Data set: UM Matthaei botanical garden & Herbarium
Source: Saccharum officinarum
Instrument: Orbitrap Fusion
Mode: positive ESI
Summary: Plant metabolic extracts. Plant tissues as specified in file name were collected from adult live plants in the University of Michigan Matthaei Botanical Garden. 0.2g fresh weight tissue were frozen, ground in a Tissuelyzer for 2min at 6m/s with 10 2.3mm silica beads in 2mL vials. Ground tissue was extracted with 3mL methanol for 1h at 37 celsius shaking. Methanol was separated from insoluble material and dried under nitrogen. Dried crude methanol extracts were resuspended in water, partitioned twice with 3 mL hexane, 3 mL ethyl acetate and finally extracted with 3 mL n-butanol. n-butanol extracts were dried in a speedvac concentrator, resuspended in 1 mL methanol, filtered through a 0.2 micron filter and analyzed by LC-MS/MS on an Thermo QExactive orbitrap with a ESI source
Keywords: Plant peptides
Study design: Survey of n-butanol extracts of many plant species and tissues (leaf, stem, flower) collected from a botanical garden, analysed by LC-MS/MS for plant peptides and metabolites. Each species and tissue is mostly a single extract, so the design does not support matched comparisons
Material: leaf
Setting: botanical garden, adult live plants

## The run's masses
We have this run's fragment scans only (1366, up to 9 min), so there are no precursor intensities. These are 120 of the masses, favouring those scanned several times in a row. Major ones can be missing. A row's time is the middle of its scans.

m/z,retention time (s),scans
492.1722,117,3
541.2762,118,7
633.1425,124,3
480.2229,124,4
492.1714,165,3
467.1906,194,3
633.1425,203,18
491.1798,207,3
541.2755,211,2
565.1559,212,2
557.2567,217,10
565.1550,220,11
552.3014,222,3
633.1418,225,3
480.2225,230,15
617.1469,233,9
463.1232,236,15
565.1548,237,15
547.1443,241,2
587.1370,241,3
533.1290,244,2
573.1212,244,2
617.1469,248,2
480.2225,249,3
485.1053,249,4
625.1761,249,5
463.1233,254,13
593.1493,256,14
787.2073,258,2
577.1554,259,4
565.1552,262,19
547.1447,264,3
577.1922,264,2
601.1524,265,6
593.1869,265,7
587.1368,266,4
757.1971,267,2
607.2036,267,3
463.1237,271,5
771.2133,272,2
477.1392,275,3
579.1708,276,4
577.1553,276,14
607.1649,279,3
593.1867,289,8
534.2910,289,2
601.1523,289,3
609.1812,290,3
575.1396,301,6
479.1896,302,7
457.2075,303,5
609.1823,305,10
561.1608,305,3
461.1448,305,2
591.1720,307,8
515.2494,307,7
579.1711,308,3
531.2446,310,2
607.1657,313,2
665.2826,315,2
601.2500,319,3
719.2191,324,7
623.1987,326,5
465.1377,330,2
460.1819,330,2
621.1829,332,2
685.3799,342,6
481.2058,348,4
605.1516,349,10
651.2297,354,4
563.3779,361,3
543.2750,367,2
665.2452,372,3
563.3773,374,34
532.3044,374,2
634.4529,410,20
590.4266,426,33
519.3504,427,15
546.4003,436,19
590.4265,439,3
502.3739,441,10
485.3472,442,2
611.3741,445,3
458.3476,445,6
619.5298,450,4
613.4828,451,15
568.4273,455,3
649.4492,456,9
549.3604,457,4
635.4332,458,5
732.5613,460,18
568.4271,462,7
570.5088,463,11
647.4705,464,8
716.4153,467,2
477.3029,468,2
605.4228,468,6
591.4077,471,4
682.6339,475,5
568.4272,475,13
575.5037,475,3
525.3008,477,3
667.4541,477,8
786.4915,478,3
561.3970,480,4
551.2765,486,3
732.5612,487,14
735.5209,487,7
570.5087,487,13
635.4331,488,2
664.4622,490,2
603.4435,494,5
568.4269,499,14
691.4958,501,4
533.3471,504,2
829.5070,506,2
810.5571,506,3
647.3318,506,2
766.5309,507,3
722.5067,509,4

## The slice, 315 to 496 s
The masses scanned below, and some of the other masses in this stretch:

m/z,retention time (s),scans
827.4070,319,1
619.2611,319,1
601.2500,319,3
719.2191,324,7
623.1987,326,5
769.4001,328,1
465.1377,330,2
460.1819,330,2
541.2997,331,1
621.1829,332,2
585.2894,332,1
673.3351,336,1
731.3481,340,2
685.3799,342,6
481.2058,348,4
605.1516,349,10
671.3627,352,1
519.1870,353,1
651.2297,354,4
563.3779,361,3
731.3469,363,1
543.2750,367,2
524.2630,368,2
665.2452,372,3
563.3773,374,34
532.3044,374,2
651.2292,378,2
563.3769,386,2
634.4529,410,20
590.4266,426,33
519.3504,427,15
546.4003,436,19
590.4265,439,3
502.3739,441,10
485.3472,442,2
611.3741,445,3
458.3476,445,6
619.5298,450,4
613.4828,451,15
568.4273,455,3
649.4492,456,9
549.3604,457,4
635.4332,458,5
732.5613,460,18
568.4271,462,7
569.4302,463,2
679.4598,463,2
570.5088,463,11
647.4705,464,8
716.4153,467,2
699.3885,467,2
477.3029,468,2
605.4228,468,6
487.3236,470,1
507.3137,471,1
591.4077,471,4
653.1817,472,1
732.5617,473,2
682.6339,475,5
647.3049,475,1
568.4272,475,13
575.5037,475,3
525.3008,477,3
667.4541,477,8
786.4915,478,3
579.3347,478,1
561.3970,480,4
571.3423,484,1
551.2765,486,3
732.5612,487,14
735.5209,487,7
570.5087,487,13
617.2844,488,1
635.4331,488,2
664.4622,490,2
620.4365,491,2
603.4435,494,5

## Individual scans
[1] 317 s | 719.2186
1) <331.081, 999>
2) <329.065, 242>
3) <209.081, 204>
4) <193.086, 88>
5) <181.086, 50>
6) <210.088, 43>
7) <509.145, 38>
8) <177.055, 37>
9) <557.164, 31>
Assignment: C34H39O17+; most likely C34H38O17 as [M+H]+. No structure assigned. Confidence 0.79.
Assigned peaks: 181.086 C10H13O3+; 193.086 C11H13O3+; 209.081 C11H13O4+; 329.065 C17H13O7+; 331.081 C17H15O7+

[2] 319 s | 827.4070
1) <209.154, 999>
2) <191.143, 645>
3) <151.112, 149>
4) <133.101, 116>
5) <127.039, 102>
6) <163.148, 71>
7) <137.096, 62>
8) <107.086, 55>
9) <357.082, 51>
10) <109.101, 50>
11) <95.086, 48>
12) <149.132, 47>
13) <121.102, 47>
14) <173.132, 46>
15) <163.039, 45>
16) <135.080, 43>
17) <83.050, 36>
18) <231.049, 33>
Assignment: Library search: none. Formula: undetermined. Small ions: 163.148 C12H19+, 133.101 C10H13+, 127.039 C6H7O3+, 109.101 C8H13+, 107.086 C8H11+.

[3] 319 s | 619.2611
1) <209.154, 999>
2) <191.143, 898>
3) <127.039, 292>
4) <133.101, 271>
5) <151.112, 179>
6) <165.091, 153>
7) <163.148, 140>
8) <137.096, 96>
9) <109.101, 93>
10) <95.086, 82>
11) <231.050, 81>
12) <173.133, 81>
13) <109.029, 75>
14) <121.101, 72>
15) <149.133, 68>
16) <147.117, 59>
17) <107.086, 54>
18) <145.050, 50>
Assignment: Tentative composition C28H43O15+. Confidence 0.60.
Assigned peaks: 95.086 C7H11+; 107.086 C8H11+; 109.029 C6H5O2+; 109.101 C8H13+; 121.101 C9H13+; 127.039 C6H7O3+; 133.101 C10H13+; 137.096 C9H13O+; 145.050 C6H9O4+; 147.117 C11H15+; 149.133 C11H17+; 151.112 C10H15O+; 163.148 C12H19+; 165.091 C10H13O2+; 173.133 C13H17+; 191.143 C13H19O+; 209.154 C13H21O2+; 231.050 C9H11O7+

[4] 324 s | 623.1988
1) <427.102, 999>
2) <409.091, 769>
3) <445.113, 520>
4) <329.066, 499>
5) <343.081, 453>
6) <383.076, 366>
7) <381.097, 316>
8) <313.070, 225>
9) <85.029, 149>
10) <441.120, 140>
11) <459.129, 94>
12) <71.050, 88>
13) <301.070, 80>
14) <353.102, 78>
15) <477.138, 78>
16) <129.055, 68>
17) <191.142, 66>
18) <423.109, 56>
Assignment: C29H35O15+; most likely C29H34O15 as [M+H]+. No structure assigned. Confidence 0.94.
Assigned peaks: 71.050 C4H7O+; 85.029 C4H5O2+; 129.055 C6H9O3+; 191.142 C13H19O+; 301.070 C16H13O6+; 313.070 C17H13O6+; 329.066 C17H13O7+; 343.081 C18H15O7+; 353.102 C20H17O6+; 381.097 C21H17O7+; 383.076 C20H15O8+; 427.102 C22H19O9+; 441.120 C23H21O9+; 445.113 C22H21O10+; 459.129 C23H23O10+; 477.138 C23H25O11+

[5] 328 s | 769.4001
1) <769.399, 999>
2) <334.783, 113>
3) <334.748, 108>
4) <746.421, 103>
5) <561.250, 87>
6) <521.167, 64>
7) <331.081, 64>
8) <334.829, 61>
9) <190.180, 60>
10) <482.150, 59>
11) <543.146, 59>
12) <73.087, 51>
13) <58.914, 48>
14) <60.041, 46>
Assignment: Composition C39H61O15+; not identified further. A better scan would help confirm this.

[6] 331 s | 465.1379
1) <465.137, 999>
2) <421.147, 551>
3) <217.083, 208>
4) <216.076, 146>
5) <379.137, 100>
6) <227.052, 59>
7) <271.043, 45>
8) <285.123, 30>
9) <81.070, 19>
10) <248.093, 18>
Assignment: C20H26NaO11+; most likely C20H26O11 as [M+Na]+. No structure assigned. Confidence 0.97.
Structure candidates for C20H26O11 [M+Na]+, most likely first: 0.18 CC=Cc1cc(OC)c(OC2OC(COC(=O)CC(=O)O)C(O)C(O)C2O)c(OC)c1 (in silico); 0.82 something else
Assigned peaks: 216.076 C11H13NaO3+•; 217.083 C11H14NaO3+; 227.052 C8H12NaO6+; 271.043 C9H12NaO8+; 379.137 C17H24NaO8+; 421.147 C19H26NaO9+; 465.137 precursor

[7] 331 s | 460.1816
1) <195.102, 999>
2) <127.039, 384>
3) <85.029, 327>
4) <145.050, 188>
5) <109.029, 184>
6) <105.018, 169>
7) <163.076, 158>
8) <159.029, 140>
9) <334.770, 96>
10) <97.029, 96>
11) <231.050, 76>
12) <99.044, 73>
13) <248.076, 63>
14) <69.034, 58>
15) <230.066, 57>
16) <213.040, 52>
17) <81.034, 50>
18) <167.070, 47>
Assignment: Elutes with scan 6, and the two masses fit one molecule, C20H26O11, as [M+Na]+ there and [M+NH4]+ here. That would make the ion C20H30NO11+.
Structure candidates for C20H26O11 [M+NH4]+, most likely first: 0.11 C=CCc1cc(OC)c(OC2OC(COC(=O)CC(=O)O)C(O)C(O)C2O)c(OC)c1 (in silico); 0.89 something else
Assigned peaks: 69.034 C4H5O+; 81.034 C5H5O+; 85.029 C4H5O2+; 97.029 C5H5O2+; 99.044 C5H7O2+; 105.018 C3H5O4+; 109.029 C6H5O2+; 127.039 C6H7O3+; 145.050 C6H9O4+; 159.029 C6H7O5+; 163.076 C10H11O2+; 167.070 C9H11O3+; 195.102 C11H15O3+; 213.040 C9H9O6+; 230.066 C9H12NO6+; 231.050 C9H11O7+; 248.076 C9H14NO7+

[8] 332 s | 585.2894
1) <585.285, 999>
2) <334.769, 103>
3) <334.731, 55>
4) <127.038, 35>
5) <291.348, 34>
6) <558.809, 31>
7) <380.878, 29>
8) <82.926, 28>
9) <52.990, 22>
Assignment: Tentative composition C27H46NaO12+. A better scan would help confirm this.

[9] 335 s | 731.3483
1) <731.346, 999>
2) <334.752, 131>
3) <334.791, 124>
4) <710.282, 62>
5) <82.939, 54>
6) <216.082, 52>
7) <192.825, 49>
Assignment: Tentative composition C33H56NaO16+. Another ion of the same compound would help confirm this.

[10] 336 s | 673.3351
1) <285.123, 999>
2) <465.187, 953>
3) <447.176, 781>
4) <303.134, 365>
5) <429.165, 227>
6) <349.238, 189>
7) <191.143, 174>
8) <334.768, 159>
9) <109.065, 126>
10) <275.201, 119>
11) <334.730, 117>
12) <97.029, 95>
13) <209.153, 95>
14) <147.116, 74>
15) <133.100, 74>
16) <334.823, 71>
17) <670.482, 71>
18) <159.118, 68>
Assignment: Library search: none. Formula: undetermined. Small ions: 159.118 C12H15+, 109.065 C7H9O+, 97.029 C5H5O2+.

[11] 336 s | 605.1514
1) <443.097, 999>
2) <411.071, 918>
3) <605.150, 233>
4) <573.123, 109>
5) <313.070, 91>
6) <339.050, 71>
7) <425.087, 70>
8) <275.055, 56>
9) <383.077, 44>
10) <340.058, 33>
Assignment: Tentative composition C28H29O15+. Confidence 0.55.
Structure candidates for C28H28O15 [M+H]+, most likely first: 0.09 COC(=O)c1c(OC2OC(CO)C(O)C(O)C2O)cc2cc3c(c(O)c2c1C)C(=O)C1(O)C(=O)C=C(OC)CC1(O)C3=O (in silico); 0.03 COC(=O)c1c(OC2OC(CO)C(O)C(O)C2O)cc2cc3c(c(O)c2c1C)C(=O)C1(O)C(=O)C=C(OC)C(O)C1C3=O (in silico); 0.88 something else
Assigned peaks: 275.055 C14H11O6+; 313.070 C17H13O6+; 339.050 C18H11O7+; 383.077 C20H15O8+; 411.071 C21H15O9+; 425.087 C22H17O9+; 443.097 C22H19O10+; 573.123 C27H25O14+; 605.150 precursor

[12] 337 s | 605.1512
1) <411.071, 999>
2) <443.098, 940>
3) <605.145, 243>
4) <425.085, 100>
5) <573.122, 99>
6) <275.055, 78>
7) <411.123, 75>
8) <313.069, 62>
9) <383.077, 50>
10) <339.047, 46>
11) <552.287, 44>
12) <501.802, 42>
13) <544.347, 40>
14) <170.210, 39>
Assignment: Tentative composition C28H29O15+. Confidence 0.55.
Structure candidates for C28H28O15 [M+H]+, most likely first: 0.09 COC(=O)c1c(OC2OC(CO)C(O)C(O)C2O)cc2cc3c(c(O)c2c1C)C(=O)C1(O)C(=O)C=C(OC)CC1(O)C3=O (in silico); 0.03 COC(=O)c1c(OC2OC(CO)C(O)C(O)C2O)cc2cc3c(c(O)c2c1C)C(=O)C1(O)C(=O)C=C(OC)C(O)C1C3=O (in silico); 0.88 something else
Assigned peaks: 275.055 C14H11O6+; 313.069 C17H13O6+; 383.077 C20H15O8+; 411.071 C21H15O9+; 411.123 C26H19O5+; 425.085 C22H17O9+; 443.098 C22H19O10+; 573.122 C27H25O14+; 605.145 precursor

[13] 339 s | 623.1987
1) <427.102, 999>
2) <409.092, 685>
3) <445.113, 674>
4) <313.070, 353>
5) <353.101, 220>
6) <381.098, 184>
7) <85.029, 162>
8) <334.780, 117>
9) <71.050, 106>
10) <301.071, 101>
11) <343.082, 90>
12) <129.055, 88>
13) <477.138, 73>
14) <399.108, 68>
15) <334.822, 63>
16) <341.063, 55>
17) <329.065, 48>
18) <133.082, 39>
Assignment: C29H35O15+; most likely C29H34O15 as [M+H]+. No structure assigned. Confidence 0.93. Likely class: Flavonoids.
Assigned peaks: 71.050 C4H7O+; 85.029 C4H5O2+; 129.055 C6H9O3+; 301.071 C16H13O6+; 313.070 C17H13O6+; 329.065 C17H13O7+; 343.082 C18H15O7+; 353.101 C20H17O6+; 381.098 C21H17O7+; 399.108 C21H19O8+; 427.102 C22H19O9+; 445.113 C22H21O10+; 477.138 C23H25O11+

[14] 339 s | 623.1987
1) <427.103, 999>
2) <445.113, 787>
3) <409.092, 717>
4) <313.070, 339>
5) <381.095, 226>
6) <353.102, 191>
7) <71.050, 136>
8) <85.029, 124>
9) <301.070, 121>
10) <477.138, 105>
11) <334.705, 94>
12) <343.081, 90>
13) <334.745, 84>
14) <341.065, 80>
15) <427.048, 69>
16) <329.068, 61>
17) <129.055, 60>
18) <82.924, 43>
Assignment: C29H35O15+; most likely C29H34O15 as [M+H]+. No structure assigned. Confidence 0.93.
Assigned peaks: 71.050 C4H7O+; 85.029 C4H5O2+; 129.055 C6H9O3+; 301.070 C16H13O6+; 313.070 C17H13O6+; 341.065 C18H13O7+; 343.081 C18H15O7+; 353.102 C20H17O6+; 427.103 C22H19O9+; 445.113 C22H21O10+; 477.138 C23H25O11+

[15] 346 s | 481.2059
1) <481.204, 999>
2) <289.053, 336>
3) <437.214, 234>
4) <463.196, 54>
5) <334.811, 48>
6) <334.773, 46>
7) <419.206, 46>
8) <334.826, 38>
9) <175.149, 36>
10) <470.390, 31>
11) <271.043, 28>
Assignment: C22H34NaO10+; most likely C22H34O10 as [M+Na]+. No structure assigned. Confidence 0.96.
Structure candidates for C22H34O10 [M+Na]+, most likely first: 0.10 CC1=CC(O)CC(C)(C)C1C=CC(C)OC1OC(COC(=O)CC(=O)O)C(O)C(O)C1O (in silico); 0.04 CC1=C(C=CC(C)O)C(C)(C)CC(OC2OC(COC(=O)CC(=O)O)C(O)C(O)C2O)C1 (in silico); 0.86 something else
Assigned peaks: 175.149 C13H19+; 271.043 C9H12NaO8+; 289.053 C9H14NaO9+; 419.206 C21H32NaO7+; 437.214 C21H34NaO8+; 463.196 C22H32NaO9+; 481.204 precursor

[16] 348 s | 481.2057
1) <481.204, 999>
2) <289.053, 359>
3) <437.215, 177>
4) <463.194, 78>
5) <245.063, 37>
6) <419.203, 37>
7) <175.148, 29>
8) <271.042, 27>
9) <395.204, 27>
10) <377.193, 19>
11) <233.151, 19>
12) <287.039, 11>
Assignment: C22H34NaO10+; most likely C22H34O10 as [M+Na]+. No structure assigned. Confidence 0.99.
Structure candidates for C22H34O10 [M+Na]+, most likely first: 0.10 CC1=CC(O)CC(C)(C)C1C=CC(C)OC1OC(COC(=O)CC(=O)O)C(O)C(O)C1O (in silico); 0.04 CC1=C(C=CC(C)O)C(C)(C)CC(OC2OC(COC(=O)CC(=O)O)C(O)C(O)C2O)C1 (in silico); 0.86 something else
Assigned peaks: 175.148 C13H19+; 233.151 C13H22NaO2+; 245.063 C8H14NaO7+; 271.042 C9H12NaO8+; 289.053 C9H14NaO9+; 377.193 C19H30NaO6+; 395.204 C19H32NaO7+; 419.203 C21H32NaO7+; 437.215 C21H34NaO8+; 463.194 C22H32NaO9+; 481.204 precursor

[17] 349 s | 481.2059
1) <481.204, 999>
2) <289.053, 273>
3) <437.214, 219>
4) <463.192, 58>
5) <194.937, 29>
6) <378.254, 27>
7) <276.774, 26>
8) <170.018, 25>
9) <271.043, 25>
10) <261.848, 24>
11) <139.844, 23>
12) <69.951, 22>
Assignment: C22H34NaO10+; most likely C22H34O10 as [M+Na]+. No structure assigned. Confidence 0.95.
Structure candidates for C22H34O10 [M+Na]+, most likely first: 0.10 CC1=CC(O)CC(C)(C)C1C=CC(C)OC1OC(COC(=O)CC(=O)O)C(O)C(O)C1O (in silico); 0.04 CC1=C(C=CC(C)O)C(C)(C)CC(OC2OC(COC(=O)CC(=O)O)C(O)C(O)C2O)C1 (in silico); 0.86 something else
Assigned peaks: 271.043 C9H12NaO8+; 289.053 C9H14NaO9+; 437.214 C21H34NaO8+; 463.192 C22H32NaO9+; 481.204 precursor

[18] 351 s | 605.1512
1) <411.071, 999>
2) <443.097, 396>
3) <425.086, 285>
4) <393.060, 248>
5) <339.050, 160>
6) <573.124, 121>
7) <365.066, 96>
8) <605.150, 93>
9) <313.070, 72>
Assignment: Tentative composition C28H29O15+. Confidence 0.55.
Structure candidates for C28H28O15 [M+H]+, most likely first: 0.09 COC(=O)c1c(OC2OC(CO)C(O)C(O)C2O)cc2cc3c(c(O)c2c1C)C(=O)C1(O)C(=O)C=C(OC)CC1(O)C3=O (in silico); 0.03 COC(=O)c1c(OC2OC(CO)C(O)C(O)C2O)cc2cc3c(c(O)c2c1C)C(=O)C1(O)C(=O)C=C(OC)C(O)C1C3=O (in silico); 0.88 something else
Assigned peaks: 313.070 C17H13O6+; 339.050 C18H11O7+; 365.066 C20H13O7+; 393.060 C21H13O8+; 411.071 C21H15O9+; 425.086 C22H17O9+; 443.097 C22H19O10+; 573.124 C27H25O14+; 605.150 precursor

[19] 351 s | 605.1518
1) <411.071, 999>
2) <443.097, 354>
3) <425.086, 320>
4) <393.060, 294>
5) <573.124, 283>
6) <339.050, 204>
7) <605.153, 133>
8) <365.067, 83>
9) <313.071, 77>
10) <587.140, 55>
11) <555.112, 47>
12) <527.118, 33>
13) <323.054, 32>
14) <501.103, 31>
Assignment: Tentative composition C28H29O15+. Confidence 0.55.
Structure candidates for C28H28O15 [M+H]+, most likely first: 0.09 COC(=O)c1c(OC2OC(CO)C(O)C(O)C2O)cc2cc3c(c(O)c2c1C)C(=O)C1(O)C(=O)C=C(OC)CC1(O)C3=O (in silico); 0.03 COC(=O)c1c(OC2OC(CO)C(O)C(O)C2O)cc2cc3c(c(O)c2c1C)C(=O)C1(O)C(=O)C=C(OC)C(O)C1C3=O (in silico); 0.88 something else
Assigned peaks: 313.071 C17H13O6+; 339.050 C18H11O7+; 365.067 C20H13O7+; 393.060 C21H13O8+; 411.071 C21H15O9+; 425.086 C22H17O9+; 443.097 C22H19O10+; 555.112 C27H23O13+; 573.124 C27H25O14+; 587.140 C28H27O14+; 605.153 precursor

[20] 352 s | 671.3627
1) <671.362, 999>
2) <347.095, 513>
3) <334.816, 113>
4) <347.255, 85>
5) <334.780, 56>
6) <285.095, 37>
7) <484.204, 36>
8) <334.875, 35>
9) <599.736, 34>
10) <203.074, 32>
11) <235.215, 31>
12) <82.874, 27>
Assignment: Tentative composition C34H55O13+. Another ion of the same compound would help confirm this.

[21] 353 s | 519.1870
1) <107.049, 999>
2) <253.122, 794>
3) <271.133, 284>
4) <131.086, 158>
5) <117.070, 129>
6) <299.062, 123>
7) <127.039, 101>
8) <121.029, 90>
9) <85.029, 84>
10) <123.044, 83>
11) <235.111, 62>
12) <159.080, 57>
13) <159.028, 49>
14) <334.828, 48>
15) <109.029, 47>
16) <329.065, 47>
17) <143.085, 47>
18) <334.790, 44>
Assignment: Tentative composition C26H31O11+. Confidence 0.80.
Assigned peaks: 85.029 C4H5O2+; 107.049 C7H7O+; 109.029 C6H5O2+; 117.070 C9H9+; 121.029 C7H5O2+; 123.044 C7H7O2+; 127.039 C6H7O3+; 131.086 C10H11+; 143.085 C11H11+; 159.028 C6H7O5+; 159.080 C11H11O+; 235.111 C17H15O+; 253.122 C17H17O2+; 271.133 C17H19O3+; 299.062 C9H15O11+; 329.065 C17H13O7+

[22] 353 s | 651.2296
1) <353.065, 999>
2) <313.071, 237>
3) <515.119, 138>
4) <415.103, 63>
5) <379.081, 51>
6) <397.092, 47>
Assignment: Tentative composition C31H39O15+. A better scan would help confirm this. Confidence 0.73.
Assigned peaks: 313.071 C17H13O6+; 353.065 C19H13O7+; 397.092 C21H17O8+; 415.103 C21H19O9+

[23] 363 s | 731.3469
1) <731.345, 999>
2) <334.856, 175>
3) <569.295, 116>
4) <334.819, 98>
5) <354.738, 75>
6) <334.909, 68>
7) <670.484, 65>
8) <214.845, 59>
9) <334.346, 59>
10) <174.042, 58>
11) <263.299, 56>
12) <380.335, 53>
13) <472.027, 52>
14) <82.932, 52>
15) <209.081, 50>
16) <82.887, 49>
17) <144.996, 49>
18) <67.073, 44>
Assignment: Tentative composition C33H56NaO16+. Another ion of the same compound would help confirm this.

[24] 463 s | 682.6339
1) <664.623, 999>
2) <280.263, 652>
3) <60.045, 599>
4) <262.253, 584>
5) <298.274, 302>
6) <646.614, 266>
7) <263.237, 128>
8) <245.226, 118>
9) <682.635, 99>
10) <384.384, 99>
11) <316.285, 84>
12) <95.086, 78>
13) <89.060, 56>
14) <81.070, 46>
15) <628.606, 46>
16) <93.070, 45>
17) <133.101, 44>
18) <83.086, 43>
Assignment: C42H84NO5+; most likely C42H83NO5 as [M+H]+. No structure assigned. Confidence 0.97.
Assigned peaks: 60.045 C2H6NO+; 81.070 C6H9+; 83.086 C6H11+; 93.070 C7H9+; 95.086 C7H11+; 133.101 C10H13+; 245.226 C18H29+; 262.253 C18H32N+; 263.237 C18H31O+; 280.263 C18H34NO+; 298.274 C18H36NO2+; 316.285 C18H38NO3+; 384.384 C24H50NO2+; 628.606 C42H78NO2+; 646.614 C42H80NO3+; 664.623 C42H82NO4+; 682.635 precursor

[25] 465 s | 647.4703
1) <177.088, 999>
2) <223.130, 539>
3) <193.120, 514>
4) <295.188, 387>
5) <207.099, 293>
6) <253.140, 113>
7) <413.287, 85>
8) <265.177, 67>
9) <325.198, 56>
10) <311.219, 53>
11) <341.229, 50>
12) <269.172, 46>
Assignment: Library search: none. Formula: undetermined.

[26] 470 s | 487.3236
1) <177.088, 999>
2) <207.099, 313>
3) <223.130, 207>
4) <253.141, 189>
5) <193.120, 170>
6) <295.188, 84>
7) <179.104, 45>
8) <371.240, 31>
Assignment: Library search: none. Candidate ion formulas, none certain: C24H48NaO8+ 0.46.

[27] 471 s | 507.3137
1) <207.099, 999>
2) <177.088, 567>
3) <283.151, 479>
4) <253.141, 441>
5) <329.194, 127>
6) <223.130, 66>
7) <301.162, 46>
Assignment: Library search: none. Formula: undetermined.

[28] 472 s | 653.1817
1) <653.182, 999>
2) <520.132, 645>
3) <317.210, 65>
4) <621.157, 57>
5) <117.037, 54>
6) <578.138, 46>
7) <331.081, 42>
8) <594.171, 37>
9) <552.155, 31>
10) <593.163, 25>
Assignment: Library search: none. Candidate ion formulas, none certain: C28H33N2O16+ 0.26.

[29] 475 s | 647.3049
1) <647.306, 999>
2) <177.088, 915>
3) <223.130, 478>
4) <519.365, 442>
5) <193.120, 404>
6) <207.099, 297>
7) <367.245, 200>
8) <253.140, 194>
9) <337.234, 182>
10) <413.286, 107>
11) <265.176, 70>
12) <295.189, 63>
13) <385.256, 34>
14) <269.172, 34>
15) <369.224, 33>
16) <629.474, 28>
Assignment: Tentative composition C32H48NaO12+. A better scan would help confirm this. Confidence 0.88.
Assigned peaks: 177.088 C9H14NaO2+; 193.120 C10H18NaO2+; 207.099 C10H16NaO3+; 223.130 C11H20NaO3+; 253.140 C12H22NaO4+; 295.189 C15H28NaO4+; 337.234 C18H34NaO4+; 367.245 C19H36NaO5+; 647.306 precursor

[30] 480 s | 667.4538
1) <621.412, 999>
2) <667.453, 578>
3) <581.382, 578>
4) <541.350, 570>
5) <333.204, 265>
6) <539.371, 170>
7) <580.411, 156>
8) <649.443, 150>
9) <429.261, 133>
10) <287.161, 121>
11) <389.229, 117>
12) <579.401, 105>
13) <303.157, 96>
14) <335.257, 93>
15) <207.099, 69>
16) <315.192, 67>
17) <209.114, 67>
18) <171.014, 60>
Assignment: C39H64NaO7+; most likely C39H64O7 as [M+Na]+. No structure assigned. Confidence 0.78.
Assigned peaks: 207.099 C10H16NaO3+; 209.114 C10H18NaO3+; 287.161 C16H24NaO3+; 303.157 C16H24NaO4+; 315.192 C18H28NaO3+; 333.204 C18H30NaO4+; 389.229 C21H34NaO5+; 429.261 C24H38NaO5+; 539.371 C32H52NaO5+; 579.401 C35H56NaO5+; 621.412 C37H58NaO6+; 649.443 C39H62NaO6+; 667.453 precursor

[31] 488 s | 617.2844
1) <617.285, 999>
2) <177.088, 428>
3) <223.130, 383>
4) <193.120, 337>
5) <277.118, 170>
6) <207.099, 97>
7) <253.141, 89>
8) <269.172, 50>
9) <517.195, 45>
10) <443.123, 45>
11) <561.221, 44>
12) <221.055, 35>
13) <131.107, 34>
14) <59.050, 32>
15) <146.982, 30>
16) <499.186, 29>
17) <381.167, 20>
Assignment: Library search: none. Formula: undetermined. Losses from the precursor: C4H8 to 561.221. Small ions: 131.107 C7H15O2+, 59.050 C3H7O+.

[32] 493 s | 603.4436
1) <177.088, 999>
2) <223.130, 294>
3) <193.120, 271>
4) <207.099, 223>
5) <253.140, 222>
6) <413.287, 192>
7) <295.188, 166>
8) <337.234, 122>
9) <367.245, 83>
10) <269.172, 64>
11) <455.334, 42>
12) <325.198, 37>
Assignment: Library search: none. Formula: undetermined.

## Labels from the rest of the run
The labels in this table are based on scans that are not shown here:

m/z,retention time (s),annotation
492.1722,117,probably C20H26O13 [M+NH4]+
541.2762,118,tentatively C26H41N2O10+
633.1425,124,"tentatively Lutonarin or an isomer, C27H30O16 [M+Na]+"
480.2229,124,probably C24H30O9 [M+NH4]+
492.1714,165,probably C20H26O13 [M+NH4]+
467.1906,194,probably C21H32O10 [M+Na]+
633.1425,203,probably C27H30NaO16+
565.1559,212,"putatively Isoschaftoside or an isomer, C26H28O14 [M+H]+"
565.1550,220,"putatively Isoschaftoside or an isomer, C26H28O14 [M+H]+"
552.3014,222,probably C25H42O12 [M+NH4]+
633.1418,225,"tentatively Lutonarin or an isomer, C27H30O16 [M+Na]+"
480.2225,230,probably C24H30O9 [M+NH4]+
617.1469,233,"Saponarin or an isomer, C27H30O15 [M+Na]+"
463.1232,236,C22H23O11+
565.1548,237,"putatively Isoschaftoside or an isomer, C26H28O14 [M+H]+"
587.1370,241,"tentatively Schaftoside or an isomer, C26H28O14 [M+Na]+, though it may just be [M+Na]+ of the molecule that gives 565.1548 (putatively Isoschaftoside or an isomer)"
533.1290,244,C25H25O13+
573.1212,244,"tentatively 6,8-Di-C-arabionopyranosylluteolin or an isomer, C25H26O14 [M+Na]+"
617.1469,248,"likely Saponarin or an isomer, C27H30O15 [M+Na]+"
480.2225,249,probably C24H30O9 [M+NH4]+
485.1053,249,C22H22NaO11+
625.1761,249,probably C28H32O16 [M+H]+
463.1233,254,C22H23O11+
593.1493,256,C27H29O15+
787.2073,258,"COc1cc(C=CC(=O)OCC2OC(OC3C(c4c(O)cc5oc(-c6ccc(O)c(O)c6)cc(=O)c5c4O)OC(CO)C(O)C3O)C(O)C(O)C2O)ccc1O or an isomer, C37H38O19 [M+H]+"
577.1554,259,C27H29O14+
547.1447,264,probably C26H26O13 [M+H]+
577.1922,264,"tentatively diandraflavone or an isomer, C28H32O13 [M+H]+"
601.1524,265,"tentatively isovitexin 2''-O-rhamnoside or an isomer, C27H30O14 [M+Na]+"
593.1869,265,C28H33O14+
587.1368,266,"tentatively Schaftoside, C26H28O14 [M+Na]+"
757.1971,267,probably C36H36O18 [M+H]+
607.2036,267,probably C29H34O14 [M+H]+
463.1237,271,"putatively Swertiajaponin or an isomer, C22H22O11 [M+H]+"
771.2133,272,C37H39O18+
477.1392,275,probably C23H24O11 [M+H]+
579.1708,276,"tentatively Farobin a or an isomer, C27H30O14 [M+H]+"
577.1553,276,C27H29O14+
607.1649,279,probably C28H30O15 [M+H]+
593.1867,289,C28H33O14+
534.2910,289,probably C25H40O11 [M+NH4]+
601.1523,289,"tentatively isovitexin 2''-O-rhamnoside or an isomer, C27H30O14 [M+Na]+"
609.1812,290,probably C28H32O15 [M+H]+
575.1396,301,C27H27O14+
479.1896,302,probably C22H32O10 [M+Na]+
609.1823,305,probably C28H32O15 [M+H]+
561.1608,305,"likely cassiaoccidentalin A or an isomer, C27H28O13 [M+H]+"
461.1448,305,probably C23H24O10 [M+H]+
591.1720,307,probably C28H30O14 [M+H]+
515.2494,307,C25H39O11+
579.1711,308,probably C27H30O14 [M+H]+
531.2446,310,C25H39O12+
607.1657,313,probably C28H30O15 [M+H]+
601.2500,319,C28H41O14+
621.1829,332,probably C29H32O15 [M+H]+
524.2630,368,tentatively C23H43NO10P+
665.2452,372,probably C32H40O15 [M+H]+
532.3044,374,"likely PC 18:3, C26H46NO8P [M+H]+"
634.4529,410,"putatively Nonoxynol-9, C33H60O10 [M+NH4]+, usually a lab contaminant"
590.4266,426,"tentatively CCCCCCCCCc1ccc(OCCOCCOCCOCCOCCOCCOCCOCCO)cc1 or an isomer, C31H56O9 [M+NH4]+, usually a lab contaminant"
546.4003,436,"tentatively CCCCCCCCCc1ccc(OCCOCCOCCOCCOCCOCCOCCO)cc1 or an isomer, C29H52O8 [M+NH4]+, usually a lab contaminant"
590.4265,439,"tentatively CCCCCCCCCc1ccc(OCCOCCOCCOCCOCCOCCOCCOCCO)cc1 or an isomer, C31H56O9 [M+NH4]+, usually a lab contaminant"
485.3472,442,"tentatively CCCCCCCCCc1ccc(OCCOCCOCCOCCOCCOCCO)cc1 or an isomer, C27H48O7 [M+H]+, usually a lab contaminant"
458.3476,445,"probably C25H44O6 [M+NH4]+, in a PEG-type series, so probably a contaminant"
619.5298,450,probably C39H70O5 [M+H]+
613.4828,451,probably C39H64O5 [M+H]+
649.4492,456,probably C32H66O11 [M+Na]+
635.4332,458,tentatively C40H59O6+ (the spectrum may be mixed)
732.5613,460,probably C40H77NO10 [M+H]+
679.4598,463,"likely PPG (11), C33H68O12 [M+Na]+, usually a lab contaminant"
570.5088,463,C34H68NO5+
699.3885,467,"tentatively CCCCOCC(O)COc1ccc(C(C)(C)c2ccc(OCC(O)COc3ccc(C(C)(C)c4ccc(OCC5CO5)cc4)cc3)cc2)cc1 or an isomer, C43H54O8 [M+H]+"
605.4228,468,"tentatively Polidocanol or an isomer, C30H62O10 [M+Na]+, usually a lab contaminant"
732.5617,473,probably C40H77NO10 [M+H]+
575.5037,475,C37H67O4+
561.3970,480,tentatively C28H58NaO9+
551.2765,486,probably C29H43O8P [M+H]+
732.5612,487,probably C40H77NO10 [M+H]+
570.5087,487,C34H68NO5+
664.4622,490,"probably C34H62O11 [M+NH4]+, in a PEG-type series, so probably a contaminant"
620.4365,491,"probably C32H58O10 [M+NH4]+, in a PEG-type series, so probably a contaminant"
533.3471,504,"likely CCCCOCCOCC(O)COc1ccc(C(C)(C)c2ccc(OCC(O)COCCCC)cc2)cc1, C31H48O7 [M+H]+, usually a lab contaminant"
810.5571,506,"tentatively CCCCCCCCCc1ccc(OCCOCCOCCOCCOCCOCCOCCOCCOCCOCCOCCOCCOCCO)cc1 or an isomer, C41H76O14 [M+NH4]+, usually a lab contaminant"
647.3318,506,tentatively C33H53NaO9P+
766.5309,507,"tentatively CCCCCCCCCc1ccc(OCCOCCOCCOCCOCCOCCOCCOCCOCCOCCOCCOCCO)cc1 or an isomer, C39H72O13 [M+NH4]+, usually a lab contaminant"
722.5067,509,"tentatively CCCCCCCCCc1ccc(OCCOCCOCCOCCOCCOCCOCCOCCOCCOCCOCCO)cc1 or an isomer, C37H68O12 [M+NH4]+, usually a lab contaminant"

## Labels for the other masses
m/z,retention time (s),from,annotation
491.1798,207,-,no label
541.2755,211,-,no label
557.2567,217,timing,probably [M+Na]+ of the molecule that gives 552.3014 (C25H42O12)
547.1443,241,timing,probably [M+H-H2O]+ of the molecule that gives 565.1548 (putatively Isoschaftoside or an isomer)
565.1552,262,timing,probably [M+H]+ of the molecule that gives 587.1368 (tentatively Schaftoside)
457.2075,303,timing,probably [M+H]+ of the molecule that gives 479.1896 (C22H32O10)
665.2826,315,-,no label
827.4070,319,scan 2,no label
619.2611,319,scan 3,tentatively C28H43O15+
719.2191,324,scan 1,probably C34H38O17 [M+H]+
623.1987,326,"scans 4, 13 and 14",probably C29H34O15 [M+H]+
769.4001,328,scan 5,probably C39H61O15+
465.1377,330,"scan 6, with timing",probably [M+Na]+ of the molecule that gives 460.1819 (C20H26O11)
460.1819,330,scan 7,probably C20H26O11 [M+NH4]+
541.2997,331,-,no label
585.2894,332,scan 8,tentatively C27H46NaO12+
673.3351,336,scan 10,no label
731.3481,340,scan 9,tentatively C33H56NaO16+
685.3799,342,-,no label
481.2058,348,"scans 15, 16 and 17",probably C22H34O10 [M+Na]+
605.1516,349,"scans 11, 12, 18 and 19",tentatively C28H29O15+
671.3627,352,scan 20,tentatively C34H55O13+
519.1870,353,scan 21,tentatively C26H31O11+
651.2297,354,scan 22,tentatively C31H39O15+
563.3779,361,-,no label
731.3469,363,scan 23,tentatively C33H56NaO16+
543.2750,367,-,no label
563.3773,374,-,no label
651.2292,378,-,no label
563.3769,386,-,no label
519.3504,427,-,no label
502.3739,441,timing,"probably [M+NH4]+ of the molecule that gives 485.3472 (tentatively CCCCCCCCCc1ccc(OCCOCCOCCOCCOCCOCCO)cc1 or an isomer), usually a lab contaminant"
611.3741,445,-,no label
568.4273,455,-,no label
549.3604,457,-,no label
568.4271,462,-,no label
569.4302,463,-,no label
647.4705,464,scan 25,no label
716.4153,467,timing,probably [M+NH4]+ of the molecule that gives 699.3885 (C43H54O8)
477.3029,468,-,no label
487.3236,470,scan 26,no label
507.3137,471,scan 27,no label
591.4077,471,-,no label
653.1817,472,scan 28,no label
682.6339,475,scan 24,probably C42H83NO5 [M+H]+
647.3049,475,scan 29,tentatively C32H48NaO12+
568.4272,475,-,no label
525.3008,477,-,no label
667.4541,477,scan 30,probably C39H64O7 [M+Na]+
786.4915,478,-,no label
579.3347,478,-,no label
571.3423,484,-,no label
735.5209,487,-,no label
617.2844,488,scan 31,no label
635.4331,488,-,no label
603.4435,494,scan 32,no label
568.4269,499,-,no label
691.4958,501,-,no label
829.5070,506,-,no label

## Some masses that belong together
- At 222 s, 2 masses probably come from one molecule, C25H42O12: 552.3014 [M+NH4]+ and 557.2567 [M+Na]+.
- At 237 s, 2 masses probably come from one molecule, putatively Isoschaftoside or an isomer (C26H28O14): 565.1548 [M+H]+ and 547.1443 [M+H-H2O]+.
- At 266 s, 2 masses probably come from one molecule, tentatively Schaftoside (C26H28O14): 587.1368 [M+Na]+ and 565.1552 [M+H]+.
- At 302 s, 2 masses probably come from one molecule, C22H32O10: 479.1896 [M+Na]+ and 457.2075 [M+H]+.
- At 330 s, 2 masses probably come from one molecule, C20H26O11: 460.1819 [M+NH4]+ and 465.1377 [M+Na]+.
- At 442 s, 2 masses probably come from one molecule, tentatively CCCCCCCCCc1ccc(OCCOCCOCCOCCOCCOCCO)cc1 or an isomer (C27H48O7), usually a lab contaminant: 485.3472 [M+H]+ and 502.3739 [M+NH4]+.
- At 467 s, 2 masses probably come from one molecule, tentatively CCCCOCC(O)COc1ccc(C(C)(C)c2ccc(OCC(O)COc3ccc(C(C)(C)c4ccc(OCC5CO5)cc4)cc3)cc2)cc1 or an isomer (C43H54O8): 699.3885 [M+H]+ and 716.4153 [M+NH4]+.